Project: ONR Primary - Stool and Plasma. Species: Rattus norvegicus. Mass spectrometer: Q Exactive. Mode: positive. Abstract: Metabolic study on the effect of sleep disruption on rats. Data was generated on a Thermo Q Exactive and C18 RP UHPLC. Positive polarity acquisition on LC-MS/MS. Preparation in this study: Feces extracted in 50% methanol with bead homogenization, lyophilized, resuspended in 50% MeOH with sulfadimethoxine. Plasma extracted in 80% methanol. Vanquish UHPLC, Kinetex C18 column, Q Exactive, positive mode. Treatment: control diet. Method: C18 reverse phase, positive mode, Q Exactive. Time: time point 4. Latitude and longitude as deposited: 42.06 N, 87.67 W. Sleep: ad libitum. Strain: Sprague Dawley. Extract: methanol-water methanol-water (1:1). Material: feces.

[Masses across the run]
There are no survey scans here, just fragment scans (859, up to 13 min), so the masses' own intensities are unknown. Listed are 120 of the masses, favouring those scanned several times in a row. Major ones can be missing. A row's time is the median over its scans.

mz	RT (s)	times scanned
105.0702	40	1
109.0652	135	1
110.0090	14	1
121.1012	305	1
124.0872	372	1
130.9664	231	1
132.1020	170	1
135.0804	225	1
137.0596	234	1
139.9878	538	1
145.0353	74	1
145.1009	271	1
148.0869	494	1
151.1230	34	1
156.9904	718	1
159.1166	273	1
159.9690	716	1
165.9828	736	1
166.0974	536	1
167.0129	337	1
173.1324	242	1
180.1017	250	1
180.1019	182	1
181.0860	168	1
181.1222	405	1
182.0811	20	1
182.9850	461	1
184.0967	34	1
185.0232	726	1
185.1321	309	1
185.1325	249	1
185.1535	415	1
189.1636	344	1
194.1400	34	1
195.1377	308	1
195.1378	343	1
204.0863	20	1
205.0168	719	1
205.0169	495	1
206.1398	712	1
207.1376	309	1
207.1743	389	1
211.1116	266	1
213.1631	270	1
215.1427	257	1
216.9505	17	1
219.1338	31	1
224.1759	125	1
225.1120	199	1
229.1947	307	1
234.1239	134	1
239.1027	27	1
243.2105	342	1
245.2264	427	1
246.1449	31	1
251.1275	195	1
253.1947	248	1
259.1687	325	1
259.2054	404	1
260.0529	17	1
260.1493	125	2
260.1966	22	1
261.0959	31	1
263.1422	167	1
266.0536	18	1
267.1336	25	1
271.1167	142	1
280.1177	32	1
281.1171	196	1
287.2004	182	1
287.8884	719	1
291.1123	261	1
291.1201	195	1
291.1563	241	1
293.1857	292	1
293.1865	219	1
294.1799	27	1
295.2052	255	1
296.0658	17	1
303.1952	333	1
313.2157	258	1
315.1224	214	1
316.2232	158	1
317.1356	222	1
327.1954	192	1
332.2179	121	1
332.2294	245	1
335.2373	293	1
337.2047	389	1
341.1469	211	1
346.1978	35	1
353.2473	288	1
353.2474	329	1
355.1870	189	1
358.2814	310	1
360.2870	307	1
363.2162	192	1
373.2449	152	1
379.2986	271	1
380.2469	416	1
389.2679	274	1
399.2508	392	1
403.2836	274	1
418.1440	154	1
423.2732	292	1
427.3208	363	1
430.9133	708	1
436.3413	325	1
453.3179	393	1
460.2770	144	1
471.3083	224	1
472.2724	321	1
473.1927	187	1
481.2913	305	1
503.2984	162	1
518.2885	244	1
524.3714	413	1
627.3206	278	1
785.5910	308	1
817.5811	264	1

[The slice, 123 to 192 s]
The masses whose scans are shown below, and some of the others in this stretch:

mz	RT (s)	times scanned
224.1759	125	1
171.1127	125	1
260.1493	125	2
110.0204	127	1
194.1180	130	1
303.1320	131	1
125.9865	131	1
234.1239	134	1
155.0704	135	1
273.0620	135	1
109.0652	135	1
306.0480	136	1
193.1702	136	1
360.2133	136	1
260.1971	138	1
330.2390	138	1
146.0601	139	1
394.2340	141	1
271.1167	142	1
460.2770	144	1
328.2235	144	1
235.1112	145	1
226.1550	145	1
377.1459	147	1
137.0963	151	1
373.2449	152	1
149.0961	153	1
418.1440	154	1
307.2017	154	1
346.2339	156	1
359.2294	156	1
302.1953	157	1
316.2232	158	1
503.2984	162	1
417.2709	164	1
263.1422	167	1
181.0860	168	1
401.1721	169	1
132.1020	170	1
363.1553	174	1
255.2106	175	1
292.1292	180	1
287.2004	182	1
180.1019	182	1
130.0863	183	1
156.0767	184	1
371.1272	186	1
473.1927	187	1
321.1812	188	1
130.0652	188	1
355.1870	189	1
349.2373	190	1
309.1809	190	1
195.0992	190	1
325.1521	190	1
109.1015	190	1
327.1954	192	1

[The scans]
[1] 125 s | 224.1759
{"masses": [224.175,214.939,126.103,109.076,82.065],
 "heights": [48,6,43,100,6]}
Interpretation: Ion C12H22N3O+, likely [M+H]+ of C12H21N3O; structure open. (p = 0.80).
Annotated peaks: 224.175 C12H22N3O+ (precursor); 126.103 C6H12N3+ (C6H10O lost); 109.076 C6H9N2+; 82.065 C5H8N+
Candidates for C12H21N3O [M+H]+, with the chance of each: CCCCCC(=O)NC(C)Cc1cnc[nH]1 (in silico): 9%; N-[3-(1H-imidazol-2-yl)propyl]hexanamide, CCCCCC(=O)NCCCc1ncc[nH]1: 5%; OC1(CCCCc2cnc[nH]2)CCNCC1 (in silico): 3%; other: 83%

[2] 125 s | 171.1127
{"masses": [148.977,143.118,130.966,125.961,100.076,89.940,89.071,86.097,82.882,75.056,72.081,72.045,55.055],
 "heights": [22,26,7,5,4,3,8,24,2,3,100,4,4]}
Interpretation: Ion C8H15N2O2+, likely [M+H]+ of C8H14N2O2; structure open. (p = 0.72).
Annotated peaks: 143.118 C7H15N2O+ (CO lost); 100.076 C5H10NO+ (C3H5NO lost); 89.071 C3H9N2O+ (C5H6O lost); 86.097 C5H12N+ (C3H3NO2 lost); 72.081 C4H10N+ (C4H5NO2 lost)
Candidates for C8H14N2O2 [M+H]+, with the chance of each: 2-methyl-5-propan-2-yl-2,5-dihydropyrazine-3,6-diol, CC1N=C(O)C(C(C)C)N=C1O: 10%; 3-(2-methylpropyl)piperazine-2,5-dione, CC(C)CC1NC(=O)CNC1=O: 4%; other: 86%

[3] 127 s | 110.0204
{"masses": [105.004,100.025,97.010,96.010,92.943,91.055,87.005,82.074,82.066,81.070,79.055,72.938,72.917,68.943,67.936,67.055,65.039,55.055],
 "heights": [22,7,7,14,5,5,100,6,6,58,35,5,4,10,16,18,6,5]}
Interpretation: Likely inorganic or metal-containing ion. This scan alone may not settle the call. (p = 0.90)

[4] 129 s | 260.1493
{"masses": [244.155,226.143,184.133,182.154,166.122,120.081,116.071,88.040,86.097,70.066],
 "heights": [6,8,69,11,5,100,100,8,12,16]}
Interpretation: Best ion formula, uncertain: C12H22NO5+. (p = 0.88).
Annotated peaks: 184.133 C10H18NO2+ (C2H4O3 lost); 182.154 C11H20NO+ (CH2O4 lost); 120.081 C8H10N+; 116.071 C5H10NO2+; 88.040 C3H6NO2+; 86.097 C5H12N+; 70.066 C4H8N+

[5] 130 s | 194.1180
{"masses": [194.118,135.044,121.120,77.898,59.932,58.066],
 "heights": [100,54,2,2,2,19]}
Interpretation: Best ion formula, uncertain: C11H16NO2+. (p = 0.72).
Annotated peaks: 194.118 C11H16NO2+ (precursor); 135.044 C8H7O2+ (C3H9N lost); 58.066 C3H8N+
Candidates for C11H15NO2 [M+H]+, with the chance of each: 1,3-Benzodioxolylbutanamine, CCC(N)Cc1ccc2c(c1)OCO2: 12%; other: 88%

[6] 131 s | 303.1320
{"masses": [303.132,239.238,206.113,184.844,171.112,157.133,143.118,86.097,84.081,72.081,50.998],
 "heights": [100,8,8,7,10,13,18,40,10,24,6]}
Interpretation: By mass alone: 143.118 C7H15N2O+, 86.097 C5H12N+, 84.081 C5H10N+, 72.081 C4H10N+.

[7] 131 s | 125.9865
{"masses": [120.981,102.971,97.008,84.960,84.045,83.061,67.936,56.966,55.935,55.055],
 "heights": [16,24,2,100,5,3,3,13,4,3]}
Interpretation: Probably not a sample metabolite as such: calcium adduct ion, CaC3H4NO2+. (p = 0.65)

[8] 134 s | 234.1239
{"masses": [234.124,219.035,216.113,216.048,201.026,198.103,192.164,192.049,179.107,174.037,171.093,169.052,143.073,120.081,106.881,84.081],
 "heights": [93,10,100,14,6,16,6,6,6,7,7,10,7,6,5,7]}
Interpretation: Best ion formula, uncertain: C12H16N3O2+. (p = 0.62).
Annotated peaks: 234.124 C12H16N3O2+ (precursor); 216.113 C12H14N3O+ (H2O lost); 198.103 C12H12N3+ (2 H2O lost); 179.107 C11H15O2+ (CHN3 lost); 171.093 C11H11N2+ (CH5NO2 lost); 120.081 C8H10N+; 84.081 C5H10N+

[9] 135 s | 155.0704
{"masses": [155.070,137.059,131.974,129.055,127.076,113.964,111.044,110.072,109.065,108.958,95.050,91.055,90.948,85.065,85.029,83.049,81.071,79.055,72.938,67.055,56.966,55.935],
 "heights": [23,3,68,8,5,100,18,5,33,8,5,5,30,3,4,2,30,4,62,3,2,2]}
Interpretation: Ion formula C8H11O3+; adduct and structure open. Much of the strong signal is not assigned to this ion.

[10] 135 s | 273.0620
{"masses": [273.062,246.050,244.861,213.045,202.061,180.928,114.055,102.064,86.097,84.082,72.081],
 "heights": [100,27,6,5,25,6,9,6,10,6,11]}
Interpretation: Best ion formula, uncertain: C12H9N4O4+. This scan alone may not settle the call.

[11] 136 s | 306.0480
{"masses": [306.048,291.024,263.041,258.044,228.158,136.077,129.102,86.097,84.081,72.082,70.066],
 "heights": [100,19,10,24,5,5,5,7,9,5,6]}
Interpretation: Losses from the precursor: CH4S to 258.044. By mass alone: 86.097 C5H12N+, 84.081 C5H10N+.

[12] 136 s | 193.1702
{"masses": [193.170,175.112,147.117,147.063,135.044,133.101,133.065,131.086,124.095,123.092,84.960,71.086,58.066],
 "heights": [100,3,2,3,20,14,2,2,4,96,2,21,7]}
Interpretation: Best ion formula, uncertain: C12H21N2+. (p = 0.88).
Annotated peaks: 193.170 C12H21N2+ (precursor); 133.101 C10H13+ (C2H8N2 lost); 123.092 C7H11N2+ (C5H10 lost); 71.086 C5H11+; 58.066 C3H8N+

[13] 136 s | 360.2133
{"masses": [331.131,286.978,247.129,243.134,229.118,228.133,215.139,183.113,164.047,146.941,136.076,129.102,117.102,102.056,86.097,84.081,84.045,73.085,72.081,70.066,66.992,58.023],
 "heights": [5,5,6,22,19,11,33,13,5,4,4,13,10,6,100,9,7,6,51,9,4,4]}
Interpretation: Tentatively Ile-Glu-Val, CCC(C)C(N)C(=O)NC(CCC(=O)O)C(=O)NC(C(=O)O)C(C)C or a related isomer (C16H29N3O6, [M+H]+). (p = 0.52).
Annotated peaks: 247.129 C10H19N2O5+; 243.134 C11H19N2O4+; 229.118 C10H17N2O4+; 215.139 C10H19N2O3+; 183.113 C9H15N2O2+; 136.076 C8H10NO+; 129.102 C6H13N2O+; 117.102 C5H13N2O+; 102.056 C4H8NO2+; 86.097 C5H12N+; 84.081 C5H10N+; 84.045 C4H6NO+; 72.081 C4H10N+; 70.066 C4H8N+
Candidates for C16H29N3O6 [M+H]+, with the chance of each: Ile-Glu-Val, CCC(C)C(N)C(=O)NC(CCC(=O)O)C(=O)NC(C(=O)O)C(C)C: 43%; Leu-Glu-Val, CC(C)CC(N)C(=O)NC(CCC(=O)O)C(=O)NC(C(=O)O)C(C)C: 9%; other: 48%

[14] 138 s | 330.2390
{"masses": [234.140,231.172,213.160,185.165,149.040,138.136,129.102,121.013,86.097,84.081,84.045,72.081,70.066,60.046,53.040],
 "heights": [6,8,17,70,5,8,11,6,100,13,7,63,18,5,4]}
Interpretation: Ion C16H32N3O4+, likely [M+H]+ of C16H31N3O4; structure open. (p = 0.98).
Annotated peaks: 213.160 C11H21N2O2+; 185.165 C10H21N2O+; 129.102 C6H13N2O+; 86.097 C5H12N+; 84.081 C5H10N+; 84.045 C4H6NO+; 72.081 C4H10N+; 70.066 C4H8N+
Candidates for C16H31N3O4 [M+H]+, with the chance of each: Leu-Val-Val, CC(C)CC(N)C(=O)NC(C(=O)NC(C(=O)O)C(C)C)C(C)C: 11%; Ile-Val-Val, CCC(C)C(N)C(=O)NC(C(=O)NC(C(=O)O)C(C)C)C(C)C: 5%; Val-Ile-Val, CCC(C)C(NC(=O)C(N)C(C)C)C(=O)NC(C(=O)O)C(C)C: 5%; Val-Leu-Val, CC(C)CC(NC(=O)C(N)C(C)C)C(=O)NC(C(=O)O)C(C)C: 3%; other: 76%

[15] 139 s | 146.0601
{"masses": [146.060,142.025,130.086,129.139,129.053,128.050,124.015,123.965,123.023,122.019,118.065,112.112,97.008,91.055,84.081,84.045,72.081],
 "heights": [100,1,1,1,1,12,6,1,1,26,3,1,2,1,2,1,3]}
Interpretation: Ion formula C9H8NO+; adduct and structure open.

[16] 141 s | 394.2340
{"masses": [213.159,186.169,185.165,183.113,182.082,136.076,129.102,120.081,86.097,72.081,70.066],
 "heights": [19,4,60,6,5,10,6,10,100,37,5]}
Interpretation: Tentatively Leu-Val-Tyr, CC(C)CC(N)C(=O)NC(C(=O)NC(Cc1ccc(O)cc1)C(=O)O)C(C)C or a related isomer (C20H31N3O5, [M+H]+). (p = 0.52).
Annotated peaks: 185.165 C10H21N2O+; 183.113 C9H15N2O2+; 182.082 C9H12NO3+; 136.076 C8H10NO+; 129.102 C6H13N2O+; 120.081 C8H10N+; 86.097 C5H12N+; 72.081 C4H10N+; 70.066 C4H8N+
Candidates for C20H31N3O5 [M+H]+, with the chance of each: Leu-Val-Tyr, CC(C)CC(N)C(=O)NC(C(=O)NC(Cc1ccc(O)cc1)C(=O)O)C(C)C: 41%; Ile-Val-Tyr, CCC(C)C(N)C(=O)NC(C(=O)NC(Cc1ccc(O)cc1)C(=O)O)C(C)C: 12%; other: 47%

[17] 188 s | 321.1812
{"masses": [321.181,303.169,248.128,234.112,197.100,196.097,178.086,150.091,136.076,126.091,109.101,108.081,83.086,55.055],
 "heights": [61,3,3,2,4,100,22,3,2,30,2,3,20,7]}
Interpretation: Best ion formula, uncertain: C17H25N2O4+. (p = 0.81).
Annotated peaks: 321.181 C17H25N2O4+ (precursor); 196.097 C10H14NO3+; 178.086 C10H12NO2+; 126.091 C7H12NO+; 83.086 C6H11+; 55.055 C4H7+

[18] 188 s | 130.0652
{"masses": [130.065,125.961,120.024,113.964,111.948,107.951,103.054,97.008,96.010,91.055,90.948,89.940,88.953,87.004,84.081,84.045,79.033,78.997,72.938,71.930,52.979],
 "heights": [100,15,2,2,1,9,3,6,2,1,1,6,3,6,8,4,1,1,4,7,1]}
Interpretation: Best ion formula, uncertain: C9H8N+.

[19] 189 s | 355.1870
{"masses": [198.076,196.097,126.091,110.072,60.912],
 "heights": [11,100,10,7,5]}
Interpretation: By mass alone: 126.091 C7H12NO+, 110.072 C5H8N3+.

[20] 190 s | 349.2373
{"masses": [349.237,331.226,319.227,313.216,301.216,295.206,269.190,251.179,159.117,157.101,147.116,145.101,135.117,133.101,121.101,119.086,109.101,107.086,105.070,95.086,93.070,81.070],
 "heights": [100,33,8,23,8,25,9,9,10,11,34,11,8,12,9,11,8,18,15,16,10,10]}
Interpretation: Tentatively Alfadolone, CC12CC(=O)C3C(CCC4CC(O)CCC43C)C1CCC2C(=O)CO or a related isomer (C21H32O4, [M+H]+). (p = 0.68).
Annotated peaks: 349.237 C21H33O4+ (precursor); 319.227 C20H31O3+ (CH2O lost); 313.216 C21H29O2+ (2 H2O lost); 301.216 C20H29O2+ (CH4O2 lost); 295.206 C21H27O+ (3 H2O lost); 269.190 C19H25O+; 251.179 C19H23+; 159.117 C12H15+; 157.101 C12H13+; 147.116 C11H15+; 145.101 C11H13+; 135.117 C10H15+; 133.101 C10H13+; 121.101 C9H13+; 119.086 C9H11+; 109.101 C8H13+; 107.086 C8H11+; 105.070 C8H9+; 95.086 C7H11+; 93.070 C7H9+; 81.070 C6H9+
Candidates for C21H32O4 [M+H]+, with the chance of each: Alfadolone, CC12CC(=O)C3C(CCC4CC(O)CCC43C)C1CCC2C(=O)CO: 30%; CC(=O)C1(O)CCC2C3CCC4CC(O)CCC4(C)C3C(=O)CC21C: 20%; CC(=O)C1CCC2C3CCC4CC(O)C(O)CC4(C)C3C(=O)CC12C: 7%; other: 43%

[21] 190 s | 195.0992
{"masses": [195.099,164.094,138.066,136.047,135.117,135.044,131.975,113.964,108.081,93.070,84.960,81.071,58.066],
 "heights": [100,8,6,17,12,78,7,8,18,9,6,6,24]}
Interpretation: Best ion formula, uncertain: C9H16NaO3+. Another ion of the same compound would help confirm this.

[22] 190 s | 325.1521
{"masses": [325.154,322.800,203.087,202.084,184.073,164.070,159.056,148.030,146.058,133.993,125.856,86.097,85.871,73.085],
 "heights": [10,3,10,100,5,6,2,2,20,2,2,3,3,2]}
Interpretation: Ion C17H22N2NaO3+, likely [M+Na]+ of C17H22N2O3; structure open. (p = 0.71).
Annotated peaks: 325.154 C17H22N2NaO3+ (precursor); 202.084 C10H13NNaO2+; 164.070 C9H10NO2+; 146.058 C7H9NNaO+

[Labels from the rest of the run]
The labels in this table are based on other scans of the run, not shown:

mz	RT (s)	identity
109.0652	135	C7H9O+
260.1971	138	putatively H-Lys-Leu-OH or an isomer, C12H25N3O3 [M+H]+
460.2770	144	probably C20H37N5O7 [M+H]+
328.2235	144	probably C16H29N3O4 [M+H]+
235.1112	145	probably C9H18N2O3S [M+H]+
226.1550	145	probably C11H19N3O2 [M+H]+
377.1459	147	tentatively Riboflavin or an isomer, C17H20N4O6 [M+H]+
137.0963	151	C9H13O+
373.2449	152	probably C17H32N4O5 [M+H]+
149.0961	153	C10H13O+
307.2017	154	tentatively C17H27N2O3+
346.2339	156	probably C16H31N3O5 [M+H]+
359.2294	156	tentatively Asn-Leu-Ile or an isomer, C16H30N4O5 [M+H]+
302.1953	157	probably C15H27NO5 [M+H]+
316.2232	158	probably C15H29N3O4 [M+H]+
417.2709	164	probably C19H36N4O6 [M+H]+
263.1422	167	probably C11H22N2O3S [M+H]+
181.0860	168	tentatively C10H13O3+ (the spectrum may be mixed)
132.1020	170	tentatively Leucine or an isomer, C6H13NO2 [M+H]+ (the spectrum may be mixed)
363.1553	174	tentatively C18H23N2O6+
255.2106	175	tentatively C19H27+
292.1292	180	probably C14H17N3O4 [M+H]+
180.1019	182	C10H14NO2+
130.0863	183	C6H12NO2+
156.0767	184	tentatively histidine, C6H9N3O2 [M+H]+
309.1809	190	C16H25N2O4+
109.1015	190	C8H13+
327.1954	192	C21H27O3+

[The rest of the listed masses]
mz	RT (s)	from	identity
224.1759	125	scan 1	probably C12H21N3O [M+H]+
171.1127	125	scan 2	probably C8H14N2O2 [M+H]+
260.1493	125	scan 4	tentatively C12H22NO5+
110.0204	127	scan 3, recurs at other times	probably an inorganic or metal-containing ion (perhaps background, or a peak's tail)
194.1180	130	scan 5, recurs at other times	tentatively C11H16NO2+ (perhaps background, or a peak's tail)
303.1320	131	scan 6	unknown
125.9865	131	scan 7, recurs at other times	probably a calcium adduct ion (perhaps background, or a peak's tail)
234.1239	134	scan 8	tentatively C12H16N3O2+
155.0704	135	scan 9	probably C8H11O3+ (the spectrum may be mixed)
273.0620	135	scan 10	tentatively C12H9N4O4+
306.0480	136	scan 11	unknown
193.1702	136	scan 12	tentatively C12H21N2+
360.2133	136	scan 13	tentatively Ile-Glu-Val or an isomer, C16H29N3O6 [M+H]+
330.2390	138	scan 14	probably C16H31N3O4 [M+H]+
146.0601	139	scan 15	probably C9H8NO+
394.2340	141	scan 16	tentatively Leu-Val-Tyr or an isomer, C20H31N3O5 [M+H]+
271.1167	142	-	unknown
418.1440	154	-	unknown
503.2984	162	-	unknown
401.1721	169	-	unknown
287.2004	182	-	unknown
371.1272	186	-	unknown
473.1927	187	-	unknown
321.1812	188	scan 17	tentatively C17H25N2O4+
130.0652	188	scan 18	tentatively C9H8N+
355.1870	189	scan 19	unknown
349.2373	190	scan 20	tentatively Alfadolone or an isomer, C21H32O4 [M+H]+
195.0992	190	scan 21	tentatively C9H16NaO3+
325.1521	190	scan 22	probably C17H22N2O3 [M+Na]+